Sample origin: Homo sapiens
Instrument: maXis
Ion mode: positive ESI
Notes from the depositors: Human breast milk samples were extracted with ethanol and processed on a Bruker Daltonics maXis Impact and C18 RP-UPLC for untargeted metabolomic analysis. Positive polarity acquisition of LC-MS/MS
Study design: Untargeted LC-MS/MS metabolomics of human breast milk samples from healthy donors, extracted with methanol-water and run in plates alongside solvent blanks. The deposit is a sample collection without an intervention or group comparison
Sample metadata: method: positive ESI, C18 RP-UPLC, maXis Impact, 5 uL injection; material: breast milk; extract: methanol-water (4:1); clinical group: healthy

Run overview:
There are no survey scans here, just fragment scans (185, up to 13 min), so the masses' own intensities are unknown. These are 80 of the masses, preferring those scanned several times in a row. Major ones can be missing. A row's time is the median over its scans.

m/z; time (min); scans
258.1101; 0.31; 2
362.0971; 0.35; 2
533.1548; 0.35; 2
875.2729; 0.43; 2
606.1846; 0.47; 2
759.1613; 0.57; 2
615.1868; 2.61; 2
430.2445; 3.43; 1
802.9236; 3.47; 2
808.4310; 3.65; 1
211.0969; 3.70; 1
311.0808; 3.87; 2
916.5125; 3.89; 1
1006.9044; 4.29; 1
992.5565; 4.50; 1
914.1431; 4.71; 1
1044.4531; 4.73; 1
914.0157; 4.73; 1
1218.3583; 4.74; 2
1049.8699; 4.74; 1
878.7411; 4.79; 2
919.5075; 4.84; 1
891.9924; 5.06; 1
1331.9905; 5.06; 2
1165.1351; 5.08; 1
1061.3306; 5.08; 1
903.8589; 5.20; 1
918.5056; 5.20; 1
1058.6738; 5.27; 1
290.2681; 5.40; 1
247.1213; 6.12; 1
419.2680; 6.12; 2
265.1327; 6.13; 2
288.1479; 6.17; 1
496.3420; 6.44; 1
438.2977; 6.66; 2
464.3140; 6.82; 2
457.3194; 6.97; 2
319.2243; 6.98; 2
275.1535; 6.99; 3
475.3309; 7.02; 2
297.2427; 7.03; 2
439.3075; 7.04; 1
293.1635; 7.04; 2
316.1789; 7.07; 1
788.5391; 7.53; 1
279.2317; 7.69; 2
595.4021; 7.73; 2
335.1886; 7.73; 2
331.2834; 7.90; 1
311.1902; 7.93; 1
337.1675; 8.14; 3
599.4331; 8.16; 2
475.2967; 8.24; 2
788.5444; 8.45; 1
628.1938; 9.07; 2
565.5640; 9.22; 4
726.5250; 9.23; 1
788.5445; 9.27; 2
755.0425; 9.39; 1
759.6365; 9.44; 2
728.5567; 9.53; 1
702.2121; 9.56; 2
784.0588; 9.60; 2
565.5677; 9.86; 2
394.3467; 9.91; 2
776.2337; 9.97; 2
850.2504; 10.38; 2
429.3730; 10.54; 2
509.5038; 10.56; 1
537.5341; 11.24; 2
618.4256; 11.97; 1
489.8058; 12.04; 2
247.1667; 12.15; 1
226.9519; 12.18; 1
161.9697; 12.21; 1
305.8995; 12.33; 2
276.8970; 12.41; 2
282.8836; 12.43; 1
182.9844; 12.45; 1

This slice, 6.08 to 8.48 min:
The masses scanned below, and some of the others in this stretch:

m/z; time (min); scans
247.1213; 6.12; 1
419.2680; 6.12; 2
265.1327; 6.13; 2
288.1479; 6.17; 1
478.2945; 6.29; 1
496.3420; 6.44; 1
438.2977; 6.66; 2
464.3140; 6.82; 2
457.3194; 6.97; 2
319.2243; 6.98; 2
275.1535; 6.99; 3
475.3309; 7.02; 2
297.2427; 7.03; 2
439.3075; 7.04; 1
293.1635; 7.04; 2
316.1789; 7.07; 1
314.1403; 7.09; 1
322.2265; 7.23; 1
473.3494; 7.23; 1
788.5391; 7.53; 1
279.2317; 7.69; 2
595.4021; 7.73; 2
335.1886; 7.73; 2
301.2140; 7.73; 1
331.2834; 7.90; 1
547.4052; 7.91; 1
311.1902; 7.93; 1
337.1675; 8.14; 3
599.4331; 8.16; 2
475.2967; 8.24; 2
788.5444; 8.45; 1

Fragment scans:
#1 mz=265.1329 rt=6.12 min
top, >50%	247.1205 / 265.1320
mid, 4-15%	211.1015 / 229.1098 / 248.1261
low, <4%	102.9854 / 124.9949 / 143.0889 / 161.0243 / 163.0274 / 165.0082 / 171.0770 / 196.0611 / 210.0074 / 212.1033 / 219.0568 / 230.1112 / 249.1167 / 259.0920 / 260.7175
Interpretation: Tentative composition C17H17N2O+. A better scan would help confirm this.

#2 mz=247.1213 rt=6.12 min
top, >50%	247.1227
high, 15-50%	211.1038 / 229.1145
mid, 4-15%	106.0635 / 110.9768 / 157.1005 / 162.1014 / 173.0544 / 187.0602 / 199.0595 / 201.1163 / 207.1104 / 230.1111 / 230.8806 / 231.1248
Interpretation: Neutral losses: CH2O2 to 201.1163. Fragments with one fitting formula: 157.1005 C12H13+.

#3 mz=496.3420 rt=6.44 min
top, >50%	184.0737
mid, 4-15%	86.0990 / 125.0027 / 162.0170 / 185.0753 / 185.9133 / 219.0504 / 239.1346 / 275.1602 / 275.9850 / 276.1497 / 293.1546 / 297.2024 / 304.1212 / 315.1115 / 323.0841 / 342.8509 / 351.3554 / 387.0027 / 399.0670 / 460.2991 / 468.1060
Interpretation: Tentative composition C24H51NO7P+. Estimated probability 0.80. Likely class: Glycerophospholipids.
Assigned peaks:
  162.0170 CH9NO6P+
  184.0737 C5H15NO4P+

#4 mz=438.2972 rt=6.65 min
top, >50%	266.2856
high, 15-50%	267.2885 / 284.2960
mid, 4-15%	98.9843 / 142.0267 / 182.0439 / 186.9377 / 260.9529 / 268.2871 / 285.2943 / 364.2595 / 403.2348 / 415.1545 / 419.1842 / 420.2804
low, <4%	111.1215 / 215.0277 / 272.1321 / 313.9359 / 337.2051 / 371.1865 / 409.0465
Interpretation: Probably LPE O-16:1, C21H44NO6P, as [M+H]+. A better scan would help confirm this. Estimated probability 0.71.
Assigned peaks:
  98.9843 H4O4P+
  142.0267 C2H9NO4P+
  266.2856 C18H36N+
  284.2960 C18H38NO+
  364.2595 C18H39NO4P+ loss of C3H6O2

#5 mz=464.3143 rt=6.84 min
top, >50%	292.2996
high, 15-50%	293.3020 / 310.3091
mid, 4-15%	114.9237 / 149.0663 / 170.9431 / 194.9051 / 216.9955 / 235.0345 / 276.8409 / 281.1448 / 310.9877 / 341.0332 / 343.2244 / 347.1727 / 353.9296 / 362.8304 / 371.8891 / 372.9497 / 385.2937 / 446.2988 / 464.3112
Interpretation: Tentatively the lipid LPE O-18:2 (C23H46NO6P, [M+H]+). Estimated probability 0.56.
Assigned peaks:
  292.2996 C20H38N+
  310.3091 C20H40NO+
  343.2244 C15H36O6P+
  464.3112 precursor

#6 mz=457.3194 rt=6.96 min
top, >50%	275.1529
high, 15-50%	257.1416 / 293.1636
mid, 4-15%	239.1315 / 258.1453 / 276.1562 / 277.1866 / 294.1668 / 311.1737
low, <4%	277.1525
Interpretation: Candidate ion formulas, none certain: C24H46N2O4P+ 0.51. The first would be C24H45N2O4P as [M+H]+. Under C24H46N2O4P+: fragments: 293.1636 C12H26N2O4P+, 275.1529 C12H24N2O3P+.

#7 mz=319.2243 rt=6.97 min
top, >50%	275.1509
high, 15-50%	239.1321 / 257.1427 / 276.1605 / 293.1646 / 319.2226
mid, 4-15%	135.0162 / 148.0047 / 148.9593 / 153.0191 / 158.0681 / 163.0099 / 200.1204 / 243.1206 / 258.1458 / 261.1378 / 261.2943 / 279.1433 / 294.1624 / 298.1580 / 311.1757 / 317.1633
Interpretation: Composition C18H32NaO3+; not identified further. Another ion of the same compound would help confirm this. Much of the strong signal is not assigned to this ion.

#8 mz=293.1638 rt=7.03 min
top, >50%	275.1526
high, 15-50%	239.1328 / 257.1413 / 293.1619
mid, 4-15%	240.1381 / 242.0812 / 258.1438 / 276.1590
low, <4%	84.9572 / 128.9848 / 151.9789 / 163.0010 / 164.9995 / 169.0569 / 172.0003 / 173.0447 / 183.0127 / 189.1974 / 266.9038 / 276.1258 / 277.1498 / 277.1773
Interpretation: Neutral losses: H2O to 275.1526, 3 H2O to 239.1328.

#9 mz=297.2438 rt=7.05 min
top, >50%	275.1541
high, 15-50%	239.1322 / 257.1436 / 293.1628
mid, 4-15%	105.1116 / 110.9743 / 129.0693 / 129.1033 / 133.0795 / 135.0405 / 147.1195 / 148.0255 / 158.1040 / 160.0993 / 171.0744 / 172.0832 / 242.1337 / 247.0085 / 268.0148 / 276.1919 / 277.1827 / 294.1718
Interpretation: Tentative composition C18H33O3+. A better scan would help confirm this. Much of the strong signal is not assigned to this ion.

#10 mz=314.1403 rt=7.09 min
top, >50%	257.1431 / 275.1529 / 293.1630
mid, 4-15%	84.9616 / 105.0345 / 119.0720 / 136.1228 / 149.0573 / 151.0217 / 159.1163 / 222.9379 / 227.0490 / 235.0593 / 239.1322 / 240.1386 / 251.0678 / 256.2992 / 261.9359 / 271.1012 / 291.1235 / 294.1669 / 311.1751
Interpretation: Tentative composition C18H20NO4+. A better scan would help confirm this. Much of the strong signal is not assigned to this ion.

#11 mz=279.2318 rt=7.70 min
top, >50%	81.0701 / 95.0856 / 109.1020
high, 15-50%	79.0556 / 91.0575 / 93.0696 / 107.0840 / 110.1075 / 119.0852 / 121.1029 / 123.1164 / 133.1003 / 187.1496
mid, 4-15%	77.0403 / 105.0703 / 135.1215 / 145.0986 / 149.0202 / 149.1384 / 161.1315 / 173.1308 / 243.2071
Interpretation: Composition C18H31O2+; not identified further. A better scan would help confirm this. Estimated probability 0.98.
Assigned peaks:
  81.0701 C6H9+
  93.0696 C7H9+
  95.0856 C7H11+
  105.0703 C8H9+
  109.1020 C8H13+
  119.0852 C9H11+
  123.1164 C9H15+
  133.1003 C10H13+
  161.1315 C12H17+

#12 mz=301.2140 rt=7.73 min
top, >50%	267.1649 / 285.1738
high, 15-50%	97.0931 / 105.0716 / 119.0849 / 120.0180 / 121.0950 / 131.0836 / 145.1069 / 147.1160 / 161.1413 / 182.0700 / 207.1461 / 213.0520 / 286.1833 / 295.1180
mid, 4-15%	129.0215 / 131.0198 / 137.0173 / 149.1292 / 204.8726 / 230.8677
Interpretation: Tentative composition C18H30NaO2+. A better scan would help confirm this. Much of the strong signal is not assigned to this ion.

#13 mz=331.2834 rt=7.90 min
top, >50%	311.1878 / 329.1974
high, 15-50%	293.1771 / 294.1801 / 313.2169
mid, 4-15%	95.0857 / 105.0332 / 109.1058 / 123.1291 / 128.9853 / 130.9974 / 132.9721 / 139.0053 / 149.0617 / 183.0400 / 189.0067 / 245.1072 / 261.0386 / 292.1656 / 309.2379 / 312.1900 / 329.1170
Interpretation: Composition C19H39O4+; not identified further. A better scan would help confirm this. Much of the strong signal is not assigned to this ion.

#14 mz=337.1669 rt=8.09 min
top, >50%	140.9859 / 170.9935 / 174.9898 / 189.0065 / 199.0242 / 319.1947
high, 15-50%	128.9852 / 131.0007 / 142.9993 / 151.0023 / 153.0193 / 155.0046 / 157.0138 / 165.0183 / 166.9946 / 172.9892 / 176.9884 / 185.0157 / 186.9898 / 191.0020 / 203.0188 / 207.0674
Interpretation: Likely metal adduct ion. A better scan would help confirm this. Estimated probability 0.70.

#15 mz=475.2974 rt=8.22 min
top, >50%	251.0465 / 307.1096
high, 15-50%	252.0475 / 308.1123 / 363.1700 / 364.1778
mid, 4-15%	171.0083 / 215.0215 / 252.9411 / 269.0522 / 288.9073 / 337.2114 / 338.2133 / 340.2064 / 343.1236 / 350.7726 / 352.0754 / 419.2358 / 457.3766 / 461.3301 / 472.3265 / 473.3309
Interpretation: [M+H]+ of C28H43O4P; best candidate, uncertain: bis(2,4-ditert-butylphenyl) hydrogen phosphate, CC(C)(C)c1ccc(OP(=O)(O)Oc2ccc(C(C)(C)C)cc2C(C)(C)C)c(C(C)(C)C)c1. Estimated probability 0.54. Likely class: Organic phosphoric acids and derivatives. A better scan would help confirm this.
Assigned peaks:
  251.0465 C12H12O4P+
  307.1096 C16H20O4P+
  363.1700 C20H28O4P+
  364.1778 C20H29O4P+•
  419.2358 C24H36O4P+ loss of C4H8
Chance of each structure for C28H43O4P [M+H]+:
  bis(2,4-ditert-butylphenyl) hydrogen phosphate, CC(C)(C)c1ccc(OP(=O)(O)Oc2ccc(C(C)(C)C)cc2C(C)(C)C)c(C(C)(C)C)c1, p=54%
  something else, p=46%

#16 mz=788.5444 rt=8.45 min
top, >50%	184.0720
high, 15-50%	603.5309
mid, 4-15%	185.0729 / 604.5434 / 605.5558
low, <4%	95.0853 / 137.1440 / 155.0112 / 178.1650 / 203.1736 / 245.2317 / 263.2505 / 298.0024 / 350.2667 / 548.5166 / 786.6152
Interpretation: C42H79NO10P+; most likely C42H78NO10P as [M+H]+. No structure assigned. Estimated probability 0.91. Likely class: Glycerophospholipids. A better scan would help confirm this.
Assigned peaks:
  604.5434 C35H75NO4P+

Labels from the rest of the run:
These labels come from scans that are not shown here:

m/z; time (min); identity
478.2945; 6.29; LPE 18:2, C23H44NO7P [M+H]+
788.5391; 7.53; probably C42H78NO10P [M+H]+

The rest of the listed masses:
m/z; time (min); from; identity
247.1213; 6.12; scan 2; unassigned
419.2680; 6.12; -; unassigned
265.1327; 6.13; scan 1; tentatively C17H17N2O+
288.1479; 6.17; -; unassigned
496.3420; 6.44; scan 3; tentatively C24H51NO7P+
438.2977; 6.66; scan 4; likely LPE O-16:1, C21H44NO6P [M+H]+
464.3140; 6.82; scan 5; tentatively LPE O-18:2, C23H46NO6P [M+H]+
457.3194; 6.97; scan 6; unassigned
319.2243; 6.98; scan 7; probably C18H32NaO3+ (the spectrum may be mixed)
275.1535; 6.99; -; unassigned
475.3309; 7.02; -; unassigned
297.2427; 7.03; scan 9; tentatively C18H33O3+ (the spectrum may be mixed)
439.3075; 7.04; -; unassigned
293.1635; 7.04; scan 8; unassigned
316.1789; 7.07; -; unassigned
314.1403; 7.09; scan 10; tentatively C18H20NO4+ (the spectrum may be mixed)
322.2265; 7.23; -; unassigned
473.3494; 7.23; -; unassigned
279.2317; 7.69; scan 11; probably C18H31O2+
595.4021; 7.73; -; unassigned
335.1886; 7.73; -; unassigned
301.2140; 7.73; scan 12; tentatively C18H30NaO2+ (the spectrum may be mixed)
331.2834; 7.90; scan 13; probably C19H39O4+ (the spectrum may be mixed)
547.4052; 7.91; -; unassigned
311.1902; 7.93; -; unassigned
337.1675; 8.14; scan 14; probably a metal adduct ion
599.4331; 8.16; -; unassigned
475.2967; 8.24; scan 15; tentatively bis(2,4-ditert-butylphenyl) hydrogen phosphate, C28H43O4P [M+H]+, usually a lab contaminant
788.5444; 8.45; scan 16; probably C42H78NO10P [M+H]+